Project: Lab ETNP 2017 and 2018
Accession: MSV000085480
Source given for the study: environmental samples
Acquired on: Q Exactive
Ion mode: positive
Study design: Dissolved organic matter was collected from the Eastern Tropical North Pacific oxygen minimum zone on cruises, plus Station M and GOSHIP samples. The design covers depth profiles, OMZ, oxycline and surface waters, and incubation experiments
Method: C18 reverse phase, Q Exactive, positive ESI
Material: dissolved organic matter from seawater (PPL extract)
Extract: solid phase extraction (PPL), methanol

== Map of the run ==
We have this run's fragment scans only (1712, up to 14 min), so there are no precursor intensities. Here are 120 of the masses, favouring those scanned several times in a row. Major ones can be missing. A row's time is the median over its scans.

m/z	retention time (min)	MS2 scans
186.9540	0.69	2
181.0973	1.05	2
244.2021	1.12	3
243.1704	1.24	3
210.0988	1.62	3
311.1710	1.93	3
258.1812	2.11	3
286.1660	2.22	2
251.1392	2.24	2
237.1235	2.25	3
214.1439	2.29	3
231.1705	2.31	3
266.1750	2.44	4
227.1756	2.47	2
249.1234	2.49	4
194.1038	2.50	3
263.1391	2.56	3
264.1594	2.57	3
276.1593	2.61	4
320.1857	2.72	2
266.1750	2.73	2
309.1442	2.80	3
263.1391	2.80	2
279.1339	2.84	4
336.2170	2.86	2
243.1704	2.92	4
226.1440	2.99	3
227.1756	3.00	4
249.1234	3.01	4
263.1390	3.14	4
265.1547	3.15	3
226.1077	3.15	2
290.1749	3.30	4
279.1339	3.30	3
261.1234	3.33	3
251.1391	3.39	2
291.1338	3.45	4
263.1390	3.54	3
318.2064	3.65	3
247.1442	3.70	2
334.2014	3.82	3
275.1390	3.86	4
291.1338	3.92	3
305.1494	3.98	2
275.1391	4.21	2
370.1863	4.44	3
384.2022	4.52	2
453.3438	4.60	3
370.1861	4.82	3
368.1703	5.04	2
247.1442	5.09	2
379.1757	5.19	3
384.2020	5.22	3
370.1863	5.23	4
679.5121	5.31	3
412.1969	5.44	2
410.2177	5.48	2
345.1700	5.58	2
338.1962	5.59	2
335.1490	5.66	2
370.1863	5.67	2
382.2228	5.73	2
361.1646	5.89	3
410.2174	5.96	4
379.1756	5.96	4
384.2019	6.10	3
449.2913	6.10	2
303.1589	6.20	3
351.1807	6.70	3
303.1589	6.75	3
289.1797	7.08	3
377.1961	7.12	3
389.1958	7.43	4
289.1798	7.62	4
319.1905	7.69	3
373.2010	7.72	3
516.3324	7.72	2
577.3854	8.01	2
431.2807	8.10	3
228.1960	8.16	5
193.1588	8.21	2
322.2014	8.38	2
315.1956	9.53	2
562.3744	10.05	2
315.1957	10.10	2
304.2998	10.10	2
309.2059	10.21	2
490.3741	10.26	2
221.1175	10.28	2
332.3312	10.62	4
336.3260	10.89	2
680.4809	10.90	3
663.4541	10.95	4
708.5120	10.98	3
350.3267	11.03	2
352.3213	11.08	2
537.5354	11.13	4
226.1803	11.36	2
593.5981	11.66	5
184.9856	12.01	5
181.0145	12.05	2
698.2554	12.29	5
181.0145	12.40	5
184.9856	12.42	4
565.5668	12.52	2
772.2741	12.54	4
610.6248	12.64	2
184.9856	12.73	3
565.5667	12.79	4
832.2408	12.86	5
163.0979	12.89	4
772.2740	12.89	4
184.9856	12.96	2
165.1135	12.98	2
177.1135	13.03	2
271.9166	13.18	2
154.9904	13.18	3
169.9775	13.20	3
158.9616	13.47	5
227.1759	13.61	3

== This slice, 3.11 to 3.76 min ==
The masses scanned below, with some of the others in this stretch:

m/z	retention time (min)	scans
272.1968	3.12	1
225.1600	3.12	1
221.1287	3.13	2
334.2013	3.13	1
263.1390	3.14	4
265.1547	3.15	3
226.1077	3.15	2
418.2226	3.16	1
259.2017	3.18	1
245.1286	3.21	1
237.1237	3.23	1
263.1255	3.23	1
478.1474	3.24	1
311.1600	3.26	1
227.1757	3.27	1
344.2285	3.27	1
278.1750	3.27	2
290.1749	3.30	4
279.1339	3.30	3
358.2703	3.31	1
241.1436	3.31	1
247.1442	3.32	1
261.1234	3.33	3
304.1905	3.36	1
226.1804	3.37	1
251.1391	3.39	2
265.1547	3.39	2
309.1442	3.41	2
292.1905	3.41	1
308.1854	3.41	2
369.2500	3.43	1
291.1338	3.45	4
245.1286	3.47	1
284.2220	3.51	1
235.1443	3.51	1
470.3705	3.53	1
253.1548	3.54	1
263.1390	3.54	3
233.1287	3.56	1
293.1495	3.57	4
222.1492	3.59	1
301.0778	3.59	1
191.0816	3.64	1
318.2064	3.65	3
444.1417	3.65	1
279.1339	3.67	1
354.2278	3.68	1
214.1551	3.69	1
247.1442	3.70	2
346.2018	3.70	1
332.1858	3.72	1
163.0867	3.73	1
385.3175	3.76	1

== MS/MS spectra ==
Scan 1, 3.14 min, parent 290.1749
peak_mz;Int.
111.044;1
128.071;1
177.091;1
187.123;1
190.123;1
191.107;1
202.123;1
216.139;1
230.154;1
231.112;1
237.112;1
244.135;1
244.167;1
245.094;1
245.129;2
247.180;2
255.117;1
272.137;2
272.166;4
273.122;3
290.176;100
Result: Tentative composition C17H24NO3+.

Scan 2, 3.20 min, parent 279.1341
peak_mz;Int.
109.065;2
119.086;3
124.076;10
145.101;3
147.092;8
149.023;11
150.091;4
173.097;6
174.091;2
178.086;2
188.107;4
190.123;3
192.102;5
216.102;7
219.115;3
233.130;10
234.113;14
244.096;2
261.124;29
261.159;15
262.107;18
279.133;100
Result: Tentative composition C14H19N2O4+. Estimated probability 0.90.
Assigned peaks: m/z 109.065 C7H9O+; m/z 119.086 C9H11+; m/z 124.076 C7H10NO+; m/z 145.101 C11H13+; m/z 147.092 C9H11N2+; m/z 149.023 C8H5O3+; m/z 150.091 C9H12NO+; m/z 173.097 C12H13O+; m/z 174.091 C11H12NO+; m/z 178.086 C10H12NO2+; m/z 188.107 C12H14NO+ (loss of C2H5NO3); m/z 190.123 C12H16NO+ (loss of C2H3NO3); m/z 192.102 C11H14NO2+ (loss of C3H5NO2); m/z 216.102 C13H14NO2+ (loss of CH5NO2); m/z 234.113 C13H16NO3+ (loss of CH3NO); m/z 244.096 C14H14NO3+ (loss of H2O + NH3); m/z 261.124 C14H17N2O3+ (loss of H2O); m/z 262.107 C14H16NO4+ (loss of NH3); m/z 279.133 C14H19N2O4+ (precursor)

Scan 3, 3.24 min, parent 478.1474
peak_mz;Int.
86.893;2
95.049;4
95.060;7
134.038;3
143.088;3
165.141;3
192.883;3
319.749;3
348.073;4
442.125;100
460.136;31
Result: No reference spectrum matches. Ranked ion formulas (unconfirmed): C22H20N7O6+ 0.13. Losses from the precursor: H2O to 460.136, 2 H2O to 442.125. By mass alone: 95.060 C5H7N2+.

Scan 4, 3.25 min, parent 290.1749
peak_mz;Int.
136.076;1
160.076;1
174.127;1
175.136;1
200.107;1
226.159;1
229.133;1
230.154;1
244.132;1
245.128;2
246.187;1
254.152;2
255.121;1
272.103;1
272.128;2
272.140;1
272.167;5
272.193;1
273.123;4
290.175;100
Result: Ion formula C17H24NO3+; adduct and structure open.

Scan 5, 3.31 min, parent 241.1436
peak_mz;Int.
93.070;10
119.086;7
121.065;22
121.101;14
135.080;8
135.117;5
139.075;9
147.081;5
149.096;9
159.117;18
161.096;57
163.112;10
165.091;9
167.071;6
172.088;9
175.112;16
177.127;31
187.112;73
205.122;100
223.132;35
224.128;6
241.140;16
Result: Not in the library, but it fragments like 5,8-Dihydroxy-3,5,8-trimethyl-4a,5,6,7,7a,8,9,9a-octahydroazuleno[6,5-b]furan-2(4H)-one (CC1=C2CC3C(CCC3(C)O)C(C)(O)CC2OC1=O) offset by -26.0157 = -C2H2. Formula C13H20O4, [M+H]+. The formula is firmer than the structure.
Assigned peaks: m/z 93.070 C7H9+; m/z 119.086 C9H11+; m/z 121.065 C8H9O+; m/z 121.101 C9H13+; m/z 135.080 C9H11O+; m/z 135.117 C10H15+; m/z 147.081 C10H11O+; m/z 149.096 C10H13O+ (loss of C3H8O3); m/z 159.117 C12H15+; m/z 161.096 C11H13O+; m/z 163.112 C11H15O+ (loss of C2H6O3); m/z 165.091 C10H13O2+ (loss of C3H8O2); m/z 175.112 C12H15O+; m/z 177.127 C12H17O+ (loss of CH2O2 + H2O); m/z 187.112 C13H15O+ (loss of 3 H2O); m/z 205.122 C13H17O2+ (loss of 2 H2O); m/z 223.132 C13H19O3+ (loss of H2O)

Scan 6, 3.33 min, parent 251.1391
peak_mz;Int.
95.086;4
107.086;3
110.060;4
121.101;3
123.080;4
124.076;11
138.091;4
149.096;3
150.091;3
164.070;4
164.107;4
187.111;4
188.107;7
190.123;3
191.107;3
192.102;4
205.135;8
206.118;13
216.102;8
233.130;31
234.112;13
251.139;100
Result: C13H19N2O3+; most likely C13H18N2O3 as [M+H]+. No structure assigned. Estimated probability 0.70.
Assigned peaks: m/z 95.086 C7H11+; m/z 107.086 C8H11+; m/z 110.060 C6H8NO+; m/z 121.101 C9H13+; m/z 123.080 C8H11O+; m/z 124.076 C7H10NO+; m/z 138.091 C8H12NO+; m/z 149.096 C10H13O+; m/z 150.091 C9H12NO+; m/z 164.070 C9H10NO2+ (loss of C4H9NO); m/z 164.107 C10H14NO+ (loss of C3H5NO2); m/z 188.107 C12H14NO+ (loss of CH5NO2); m/z 190.123 C12H16NO+ (loss of CH3NO2); m/z 191.107 C12H15O2+ (loss of CH4N2O); m/z 192.102 C11H14NO2+ (loss of C2H5NO); m/z 206.118 C12H16NO2+ (loss of CH3NO); m/z 216.102 C13H14NO2+ (loss of H2O + NH3); m/z 234.112 C13H16NO3+ (loss of NH3); m/z 251.139 C13H19N2O3+ (precursor)

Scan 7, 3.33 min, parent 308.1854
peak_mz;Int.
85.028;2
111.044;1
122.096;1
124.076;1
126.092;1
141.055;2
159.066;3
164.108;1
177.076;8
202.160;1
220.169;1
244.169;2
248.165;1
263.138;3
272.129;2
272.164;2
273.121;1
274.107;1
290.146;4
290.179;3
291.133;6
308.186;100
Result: Tentative composition C17H26NO4+. A better scan would help confirm this.

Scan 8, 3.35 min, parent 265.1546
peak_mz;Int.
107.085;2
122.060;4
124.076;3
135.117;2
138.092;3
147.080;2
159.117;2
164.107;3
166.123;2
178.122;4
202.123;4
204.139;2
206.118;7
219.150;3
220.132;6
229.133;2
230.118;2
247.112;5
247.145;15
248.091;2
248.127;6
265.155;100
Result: Ion formula C14H21N2O3+; adduct and structure open. Estimated probability 1.00.
Assigned peaks: m/z 107.085 C8H11+; m/z 122.060 C7H8NO+; m/z 124.076 C7H10NO+; m/z 135.117 C10H15+; m/z 138.092 C8H12NO+; m/z 147.080 C10H11O+; m/z 159.117 C12H15+; m/z 164.107 C10H14NO+; m/z 166.123 C10H16NO+ (loss of C4H5NO2); m/z 178.122 C11H16NO+ (loss of C3H5NO2); m/z 202.123 C13H16NO+ (loss of CH5NO2); m/z 204.139 C13H18NO+ (loss of CH3NO2); m/z 206.118 C12H16NO2+ (loss of C2H5NO); m/z 219.150 C13H19N2O+ (loss of CH2O2); m/z 229.133 C14H17N2O+ (loss of 2 H2O); m/z 230.118 C14H16NO2+ (loss of H2O + NH3); m/z 247.145 C14H19N2O2+ (loss of H2O); m/z 248.127 C14H18NO3+ (loss of NH3); m/z 265.155 C14H21N2O3+ (precursor)

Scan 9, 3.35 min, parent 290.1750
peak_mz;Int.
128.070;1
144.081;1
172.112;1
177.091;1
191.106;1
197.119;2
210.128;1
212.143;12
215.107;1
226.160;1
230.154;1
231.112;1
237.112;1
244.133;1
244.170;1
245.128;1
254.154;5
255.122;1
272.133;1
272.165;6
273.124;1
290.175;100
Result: Ion formula C17H24NO3+; adduct and structure open. Estimated probability 0.99.
Assigned peaks: m/z 128.070 C6H10NO2+; m/z 144.081 C10H10N+; m/z 172.112 C12H14N+; m/z 177.091 C11H13O2+; m/z 191.106 C12H15O2+ (loss of C5H9NO); m/z 197.119 C14H15N+•; m/z 210.128 C15H16N+; m/z 212.143 C15H18N+ (loss of C2H6O3); m/z 215.107 C14H15O2+ (loss of C3H9NO); m/z 226.160 C16H20N+ (loss of CH2O2 + H2O); m/z 230.154 C15H20NO+ (loss of C2H4O2); m/z 244.133 C15H18NO2+ (loss of C2H6O); m/z 244.170 C16H22NO+ (loss of CH2O2); m/z 254.154 C17H20NO+ (loss of 2 H2O); m/z 272.165 C17H22NO2+ (loss of H2O); m/z 290.175 C17H24NO3+ (precursor)

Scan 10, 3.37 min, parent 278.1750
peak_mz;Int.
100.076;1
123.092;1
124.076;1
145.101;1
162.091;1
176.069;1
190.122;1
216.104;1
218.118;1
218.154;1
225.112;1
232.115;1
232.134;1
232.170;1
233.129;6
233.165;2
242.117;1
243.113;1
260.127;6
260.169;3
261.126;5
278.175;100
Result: Ion formula C16H24NO3+; adduct and structure open. A better scan would help confirm this.

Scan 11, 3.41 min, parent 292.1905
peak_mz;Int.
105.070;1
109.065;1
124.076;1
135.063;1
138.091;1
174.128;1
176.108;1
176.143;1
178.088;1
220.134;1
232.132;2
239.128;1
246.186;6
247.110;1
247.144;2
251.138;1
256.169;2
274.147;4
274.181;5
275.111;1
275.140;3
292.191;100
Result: Ion formula C17H26NO3+; adduct and structure open. Estimated probability 0.94.
Assigned peaks: m/z 105.070 C8H9+; m/z 109.065 C7H9O+; m/z 124.076 C7H10NO+; m/z 138.091 C8H12NO+; m/z 174.128 C12H16N+; m/z 176.108 C11H14NO+; m/z 176.143 C12H18N+; m/z 220.134 C13H18NO2+ (loss of C4H8O); m/z 232.132 C14H18NO2+ (loss of C3H8O); m/z 246.186 C16H24NO+ (loss of CH2O2); m/z 256.169 C17H22NO+ (loss of 2 H2O); m/z 274.181 C17H24NO2+ (loss of H2O); m/z 292.191 C17H26NO3+ (precursor)

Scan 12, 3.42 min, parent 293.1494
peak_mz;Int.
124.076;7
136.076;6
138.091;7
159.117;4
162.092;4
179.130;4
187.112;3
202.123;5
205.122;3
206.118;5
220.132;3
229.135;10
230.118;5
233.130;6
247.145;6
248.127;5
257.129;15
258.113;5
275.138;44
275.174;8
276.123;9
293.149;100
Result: Ion formula C15H21N2O4+; adduct and structure open. Estimated probability 1.00.
Assigned peaks: m/z 124.076 C7H10NO+; m/z 136.076 C8H10NO+; m/z 138.091 C8H12NO+; m/z 159.117 C12H15+; m/z 162.092 C10H12NO+; m/z 187.112 C13H15O+; m/z 202.123 C13H16NO+ (loss of C2H5NO3); m/z 205.122 C13H17O2+ (loss of C2H4N2O2); m/z 206.118 C12H16NO2+ (loss of C3H5NO2); m/z 220.132 C13H18NO2+ (loss of C2H3NO2); m/z 230.118 C14H16NO2+ (loss of CH5NO2); m/z 248.127 C14H18NO3+ (loss of CH3NO); m/z 257.129 C15H17N2O2+ (loss of 2 H2O); m/z 258.113 C15H16NO3+ (loss of H2O + NH3); m/z 275.138 C15H19N2O3+ (loss of H2O); m/z 276.123 C15H18NO4+ (loss of NH3); m/z 293.149 C15H21N2O4+ (precursor)
Chance of each structure for C15H20N2O4 [M+H]+: Bripiodionen, CC(C)C1OC(=C2C(=O)C(CC(N)=O)N=C2O)C=CC1C, p=0.08; Epiderstatin, CC1CC(C)C(O)=NC1=CC(=O)CC1CC(=O)N=C(O)C1, p=0.04; none of these, p=0.88

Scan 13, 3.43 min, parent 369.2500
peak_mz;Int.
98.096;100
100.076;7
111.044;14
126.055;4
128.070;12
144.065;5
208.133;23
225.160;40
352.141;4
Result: Tentative composition C18H33N4O4+. Estimated probability 0.79.
Assigned peaks: m/z 98.096 C6H12N+; m/z 100.076 C5H10NO+; m/z 111.044 C6H7O2+; m/z 128.070 C6H10NO2+; m/z 144.065 C6H10NO3+; m/z 208.133 C12H18NO2+; m/z 225.160 C12H21N2O2+
Chance of each structure for C18H32N4O4 [M+H]+: NC(=O)CCCCC(=O)NC1(NC(=O)CCCCC(N)=O)CCCCC1 (in silico), p=0.14; none of these, p=0.86

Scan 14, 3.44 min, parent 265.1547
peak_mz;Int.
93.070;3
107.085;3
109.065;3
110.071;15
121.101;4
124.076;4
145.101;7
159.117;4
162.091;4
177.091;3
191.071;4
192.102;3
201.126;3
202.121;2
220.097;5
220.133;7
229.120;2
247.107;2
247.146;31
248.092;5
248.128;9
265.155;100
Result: Tentative composition C14H21N2O3+. Estimated probability 0.81.
Assigned peaks: m/z 93.070 C7H9+; m/z 107.085 C8H11+; m/z 109.065 C7H9O+; m/z 121.101 C9H13+; m/z 124.076 C7H10NO+; m/z 145.101 C11H13+; m/z 159.117 C12H15+; m/z 162.091 C10H12NO+; m/z 177.091 C11H13O2+ (loss of C3H8N2O); m/z 191.071 C11H11O3+ (loss of C3H10N2); m/z 192.102 C11H14NO2+ (loss of C3H7NO); m/z 220.097 C12H14NO3+ (loss of C2H7N); m/z 220.133 C13H18NO2+ (loss of CH3NO); m/z 248.128 C14H18NO3+ (loss of NH3); m/z 265.155 C14H21N2O3+ (precursor)

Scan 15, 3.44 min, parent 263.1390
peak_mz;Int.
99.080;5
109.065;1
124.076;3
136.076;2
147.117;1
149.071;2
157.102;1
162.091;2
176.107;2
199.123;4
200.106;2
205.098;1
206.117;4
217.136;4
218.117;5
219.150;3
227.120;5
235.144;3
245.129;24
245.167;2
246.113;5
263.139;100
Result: Ion formula C14H19N2O3+; adduct and structure open. Estimated probability 0.99.
Assigned peaks: m/z 99.080 C6H11O+; m/z 109.065 C7H9O+; m/z 124.076 C7H10NO+; m/z 136.076 C8H10NO+; m/z 147.117 C11H15+; m/z 149.071 C8H9N2O+; m/z 157.102 C12H13+; m/z 162.091 C10H12NO+; m/z 176.107 C11H14NO+ (loss of C3H5NO2); m/z 199.123 C13H15N2+ (loss of CH2O2 + H2O); m/z 200.106 C13H14NO+ (loss of CH5NO2); m/z 206.117 C12H16NO2+ (loss of C2H3NO); m/z 218.117 C13H16NO2+ (loss of CH3NO); m/z 219.150 C13H19N2O+ (loss of CO2); m/z 235.144 C13H19N2O2+ (loss of CO); m/z 245.129 C14H17N2O2+ (loss of H2O); m/z 246.113 C14H16NO3+ (loss of NH3); m/z 263.139 C14H19N2O3+ (precursor)

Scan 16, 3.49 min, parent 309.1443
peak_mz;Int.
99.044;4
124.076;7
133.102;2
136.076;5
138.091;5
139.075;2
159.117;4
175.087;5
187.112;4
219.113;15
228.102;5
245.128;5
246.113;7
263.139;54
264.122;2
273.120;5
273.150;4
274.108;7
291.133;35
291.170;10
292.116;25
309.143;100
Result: Ion formula C15H21N2O5+; adduct and structure open. Estimated probability 0.99.
Assigned peaks: m/z 99.044 C5H7O2+; m/z 124.076 C7H10NO+; m/z 136.076 C8H10NO+; m/z 138.091 C8H12NO+; m/z 159.117 C12H15+; m/z 175.087 C10H11N2O+; m/z 187.112 C13H15O+; m/z 219.113 C12H15N2O2+ (loss of C3H6O3); m/z 228.102 C14H14NO2+; m/z 245.128 C14H17N2O2+ (loss of CH2O2 + H2O); m/z 246.113 C14H16NO3+ (loss of CH5NO2); m/z 263.139 C14H19N2O3+ (loss of CH2O2); m/z 274.108 C15H16NO4+ (loss of H2O + NH3); m/z 291.133 C15H19N2O4+ (loss of H2O); m/z 309.143 C15H21N2O5+ (precursor)

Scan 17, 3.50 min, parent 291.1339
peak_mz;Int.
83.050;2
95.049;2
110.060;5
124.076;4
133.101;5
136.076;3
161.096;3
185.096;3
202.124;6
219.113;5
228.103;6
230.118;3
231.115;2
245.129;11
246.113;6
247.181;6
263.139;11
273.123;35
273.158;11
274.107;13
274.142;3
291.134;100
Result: Ion formula C15H19N2O4+; adduct and structure open. Estimated probability 0.99.
Assigned peaks: m/z 83.050 C5H7O+; m/z 95.049 C6H7O+; m/z 110.060 C6H8NO+; m/z 124.076 C7H10NO+; m/z 133.101 C10H13+; m/z 136.076 C8H10NO+; m/z 161.096 C11H13O+; m/z 185.096 C13H13O+; m/z 202.124 C13H16NO+ (loss of C2H3NO3); m/z 219.113 C12H15N2O2+ (loss of C3H4O2); m/z 228.103 C14H14NO2+ (loss of CH5NO2); m/z 230.118 C14H16NO2+ (loss of CH3NO2); m/z 245.129 C14H17N2O2+ (loss of CH2O2); m/z 246.113 C14H16NO3+ (loss of CH3NO); m/z 263.139 C14H19N2O3+ (loss of CO); m/z 273.123 C15H17N2O3+ (loss of H2O); m/z 274.107 C15H16NO4+ (loss of NH3); m/z 291.134 C15H19N2O4+ (precursor)

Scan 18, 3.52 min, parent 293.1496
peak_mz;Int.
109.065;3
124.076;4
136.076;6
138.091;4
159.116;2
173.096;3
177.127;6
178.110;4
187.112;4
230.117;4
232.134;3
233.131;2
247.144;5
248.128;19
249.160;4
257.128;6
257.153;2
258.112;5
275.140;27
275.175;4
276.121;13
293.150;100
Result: Ion formula C15H21N2O4+; adduct and structure open. Estimated probability 1.00.
Assigned peaks: m/z 109.065 C7H9O+; m/z 124.076 C7H10NO+; m/z 136.076 C8H10NO+; m/z 138.091 C8H12NO+; m/z 159.116 C12H15+; m/z 173.096 C12H13O+; m/z 177.127 C12H17O+; m/z 178.110 C10H14N2O+•; m/z 187.112 C13H15O+; m/z 230.117 C14H16NO2+ (loss of CH5NO2); m/z 232.134 C14H18NO2+ (loss of CH3NO2); m/z 247.144 C14H19N2O2+ (loss of CH2O2); m/z 248.128 C14H18NO3+ (loss of CH3NO); m/z 249.160 C14H21N2O2+ (loss of CO2); m/z 257.128 C15H17N2O2+ (loss of 2 H2O); m/z 258.112 C15H16NO3+ (loss of H2O + NH3); m/z 275.140 C15H19N2O3+ (loss of H2O); m/z 293.150 C15H21N2O4+ (precursor)
Chance of each structure for C15H20N2O4 [M+H]+: Bripiodionen, CC(C)C1OC(=C2C(=O)C(CC(N)=O)N=C2O)C=CC1C, p=0.08; Epiderstatin, CC1CC(C)C(O)=NC1=CC(=O)CC1CC(=O)N=C(O)C1, p=0.04; none of these, p=0.88

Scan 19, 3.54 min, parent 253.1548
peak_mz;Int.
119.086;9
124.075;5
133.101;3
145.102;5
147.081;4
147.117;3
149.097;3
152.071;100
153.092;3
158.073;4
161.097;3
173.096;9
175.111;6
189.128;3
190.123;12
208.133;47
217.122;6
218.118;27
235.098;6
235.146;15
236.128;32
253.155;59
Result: Tentative composition C13H21N2O3+. Estimated probability 0.88.
Assigned peaks: m/z 119.086 C9H11+; m/z 124.075 C7H10NO+; m/z 145.102 C11H13+; m/z 152.071 C8H10NO2+; m/z 173.096 C12H13O+; m/z 175.111 C12H15O+ (loss of CH6N2O2); m/z 190.123 C12H16NO+ (loss of CH5NO2); m/z 208.133 C12H18NO2+ (loss of CH3NO); m/z 218.118 C13H16NO2+ (loss of H2O + NH3); m/z 236.128 C13H18NO3+ (loss of NH3); m/z 253.155 C13H21N2O3+ (precursor)

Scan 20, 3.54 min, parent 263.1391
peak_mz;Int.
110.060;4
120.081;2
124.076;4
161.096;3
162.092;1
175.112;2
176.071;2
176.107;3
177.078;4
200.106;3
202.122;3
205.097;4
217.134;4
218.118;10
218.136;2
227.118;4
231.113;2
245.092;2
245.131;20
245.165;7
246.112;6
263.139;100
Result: Ion formula C14H19N2O3+; adduct and structure open. Estimated probability 1.00.
Assigned peaks: m/z 110.060 C6H8NO+; m/z 120.081 C8H10N+; m/z 124.076 C7H10NO+; m/z 161.096 C11H13O+; m/z 162.092 C10H12NO+; m/z 175.112 C12H15O+ (loss of C2H4N2O2); m/z 176.071 C10H10NO2+ (loss of C4H9NO); m/z 176.107 C11H14NO+ (loss of C3H5NO2); m/z 177.078 C10H11NO2+•; m/z 200.106 C13H14NO+ (loss of CH5NO2); m/z 202.122 C13H16NO+ (loss of CH3NO2); m/z 205.097 C11H13N2O2+ (loss of C3H6O); m/z 217.134 C13H17N2O+ (loss of CH2O2); m/z 218.118 C13H16NO2+ (loss of CH3NO); m/z 227.118 C14H15N2O+ (loss of 2 H2O); m/z 231.113 C13H15N2O2+ (loss of CH4O); m/z 263.139 C14H19N2O3+ (precursor)

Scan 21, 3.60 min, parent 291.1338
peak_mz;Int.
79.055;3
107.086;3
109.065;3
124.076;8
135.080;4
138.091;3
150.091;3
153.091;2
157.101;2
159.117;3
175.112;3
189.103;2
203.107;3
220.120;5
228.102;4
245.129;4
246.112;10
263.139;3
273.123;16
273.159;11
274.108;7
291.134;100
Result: Ion formula C15H19N2O4+; adduct and structure open. Estimated probability 0.98.
Assigned peaks: m/z 79.055 C6H7+; m/z 107.086 C8H11+; m/z 109.065 C7H9O+; m/z 124.076 C7H10NO+; m/z 135.080 C9H11O+; m/z 138.091 C8H12NO+; m/z 150.091 C9H12NO+; m/z 153.091 C9H13O2+; m/z 157.101 C12H13+; m/z 159.117 C12H15+; m/z 175.112 C12H15O+; m/z 189.103 C11H13N2O+; m/z 203.107 C13H15O2+ (loss of C2H4N2O2); m/z 220.120 C12H16N2O2+•; m/z 228.102 C14H14NO2+ (loss of CH5NO2); m/z 245.129 C14H17N2O2+ (loss of CH2O2); m/z 246.112 C14H16NO3+ (loss of CH3NO); m/z 263.139 C14H19N2O3+ (loss of CO); m/z 273.123 C15H17N2O3+ (loss of H2O); m/z 274.108 C15H16NO4+ (loss of NH3); m/z 291.134 C15H19N2O4+ (precursor)

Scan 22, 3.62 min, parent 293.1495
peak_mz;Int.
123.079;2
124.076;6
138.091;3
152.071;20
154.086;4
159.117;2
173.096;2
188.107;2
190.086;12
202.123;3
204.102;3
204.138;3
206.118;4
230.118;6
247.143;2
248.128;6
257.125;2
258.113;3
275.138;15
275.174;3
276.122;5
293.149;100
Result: C15H21N2O4+; most likely C15H20N2O4 as [M+H]+. No structure assigned. Estimated probability 0.71.
Assigned peaks: m/z 123.079 C8H11O+; m/z 124.076 C7H10NO+; m/z 138.091 C8H12NO+; m/z 152.071 C8H10NO2+; m/z 154.086 C8H12NO2+; m/z 159.117 C12H15+; m/z 173.096 C12H13O+; m/z 188.107 C12H14NO+; m/z 190.086 C11H12NO2+; m/z 202.123 C13H16NO+ (loss of C2H5NO3); m/z 204.102 C12H14NO2+ (loss of C3H7NO2); m/z 204.138 C13H18NO+ (loss of C2H3NO3); m/z 206.118 C12H16NO2+ (loss of C3H5NO2); m/z 230.118 C14H16NO2+ (loss of CH5NO2); m/z 248.128 C14H18NO3+ (loss of CH3NO); m/z 258.113 C15H16NO3+ (loss of H2O + NH3); m/z 275.138 C15H19N2O3+ (loss of H2O); m/z 293.149 C15H21N2O4+ (precursor)
Chance of each structure for C15H20N2O4 [M+H]+: Epiderstatin, CC1CC(C)C(O)=NC1=CC(=O)CC1CC(=O)N=C(O)C1, p=0.10; Bripiodionen, CC(C)C1OC(=C2C(=O)C(CC(N)=O)N=C2O)C=CC1C, p=0.05; none of these, p=0.85

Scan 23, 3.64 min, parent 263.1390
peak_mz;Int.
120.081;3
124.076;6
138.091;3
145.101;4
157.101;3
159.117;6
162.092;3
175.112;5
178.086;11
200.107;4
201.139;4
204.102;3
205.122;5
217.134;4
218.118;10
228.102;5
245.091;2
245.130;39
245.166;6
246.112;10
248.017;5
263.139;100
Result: Ion formula C14H19N2O3+; adduct and structure open. Estimated probability 0.99.
Assigned peaks: m/z 120.081 C8H10N+; m/z 124.076 C7H10NO+; m/z 138.091 C8H12NO+; m/z 145.101 C11H13+; m/z 157.101 C12H13+; m/z 159.117 C12H15+; m/z 162.092 C10H12NO+; m/z 175.112 C12H15O+ (loss of C2H4N2O2); m/z 178.086 C10H12NO2+ (loss of C4H7NO); m/z 200.107 C13H14NO+ (loss of CH5NO2); m/z 201.139 C13H17N2+ (loss of CH2O3); m/z 204.102 C12H14NO2+ (loss of C2H5NO); m/z 205.122 C13H17O2+ (loss of CH2N2O); m/z 217.134 C13H17N2O+ (loss of CH2O2); m/z 218.118 C13H16NO2+ (loss of CH3NO); m/z 228.102 C14H14NO2+ (loss of H2O + NH3); m/z 245.130 C14H17N2O2+ (loss of H2O); m/z 246.112 C14H16NO3+ (loss of NH3); m/z 263.139 C14H19N2O3+ (precursor)

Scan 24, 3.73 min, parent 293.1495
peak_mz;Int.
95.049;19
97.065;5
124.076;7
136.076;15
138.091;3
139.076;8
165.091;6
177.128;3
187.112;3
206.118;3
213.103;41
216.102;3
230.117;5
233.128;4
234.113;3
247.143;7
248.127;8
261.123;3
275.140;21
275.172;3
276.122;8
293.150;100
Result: C15H21N2O4+; most likely C15H20N2O4 as [M+H]+. No structure assigned. Estimated probability 0.80.
Assigned peaks: m/z 95.049 C6H7O+; m/z 97.065 C6H9O+; m/z 124.076 C7H10NO+; m/z 136.076 C8H10NO+; m/z 138.091 C8H12NO+; m/z 139.076 C8H11O2+; m/z 165.091 C10H13O2+; m/z 177.128 C12H17O+; m/z 187.112 C13H15O+; m/z 206.118 C12H16NO2+ (loss of C3H5NO2); m/z 213.103 C13H13N2O+; m/z 216.102 C13H14NO2+ (loss of C2H7NO2); m/z 230.117 C14H16NO2+ (loss of CH5NO2); m/z 233.128 C13H17N2O2+ (loss of C2H4O2); m/z 234.113 C13H16NO3+ (loss of C2H5NO); m/z 248.127 C14H18NO3+ (loss of CH3NO); m/z 261.123 C14H17N2O3+ (loss of CH4O); m/z 275.140 C15H19N2O3+ (loss of H2O); m/z 276.122 C15H18NO4+ (loss of NH3); m/z 293.150 C15H21N2O4+ (precursor)

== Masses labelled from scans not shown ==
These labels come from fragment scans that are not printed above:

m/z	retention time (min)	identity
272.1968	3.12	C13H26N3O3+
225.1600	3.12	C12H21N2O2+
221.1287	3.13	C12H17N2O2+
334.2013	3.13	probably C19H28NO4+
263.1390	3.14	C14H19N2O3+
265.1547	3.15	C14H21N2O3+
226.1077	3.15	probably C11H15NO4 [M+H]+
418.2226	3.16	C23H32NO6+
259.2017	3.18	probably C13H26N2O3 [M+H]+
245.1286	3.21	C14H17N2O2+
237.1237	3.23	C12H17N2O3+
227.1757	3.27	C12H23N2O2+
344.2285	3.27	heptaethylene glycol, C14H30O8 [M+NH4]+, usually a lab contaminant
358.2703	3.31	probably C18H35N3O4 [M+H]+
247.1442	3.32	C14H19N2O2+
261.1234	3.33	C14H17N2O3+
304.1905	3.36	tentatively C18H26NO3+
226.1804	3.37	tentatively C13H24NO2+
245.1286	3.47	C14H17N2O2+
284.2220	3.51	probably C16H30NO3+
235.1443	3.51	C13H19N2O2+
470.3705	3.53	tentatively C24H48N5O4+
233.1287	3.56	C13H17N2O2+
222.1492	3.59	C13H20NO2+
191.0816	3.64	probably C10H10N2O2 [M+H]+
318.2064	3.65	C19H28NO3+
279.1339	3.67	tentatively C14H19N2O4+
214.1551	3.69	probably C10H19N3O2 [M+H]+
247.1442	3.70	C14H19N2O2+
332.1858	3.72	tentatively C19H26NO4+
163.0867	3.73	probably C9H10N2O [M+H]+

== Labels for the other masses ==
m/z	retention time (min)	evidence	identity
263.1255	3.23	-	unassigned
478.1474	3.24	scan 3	unassigned
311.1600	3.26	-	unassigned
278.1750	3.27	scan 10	probably C16H24NO3+
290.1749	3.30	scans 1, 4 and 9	tentatively C17H24NO3+
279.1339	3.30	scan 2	tentatively C14H19N2O4+
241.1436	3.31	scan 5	probably C13H20O4 [M+H]+
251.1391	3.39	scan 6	probably C13H18N2O3 [M+H]+
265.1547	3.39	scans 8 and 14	C14H21N2O3+
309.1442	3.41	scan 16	C15H21N2O5+
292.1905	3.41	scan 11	C17H26NO3+
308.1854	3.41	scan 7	tentatively C17H26NO4+
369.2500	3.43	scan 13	tentatively C18H33N4O4+
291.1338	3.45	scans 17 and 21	C15H19N2O4+
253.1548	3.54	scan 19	tentatively C13H21N2O3+
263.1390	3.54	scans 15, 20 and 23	C14H19N2O3+
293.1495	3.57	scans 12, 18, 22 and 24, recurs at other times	probably C15H20N2O4 [M+H]+ (perhaps background, or a peak's tail)
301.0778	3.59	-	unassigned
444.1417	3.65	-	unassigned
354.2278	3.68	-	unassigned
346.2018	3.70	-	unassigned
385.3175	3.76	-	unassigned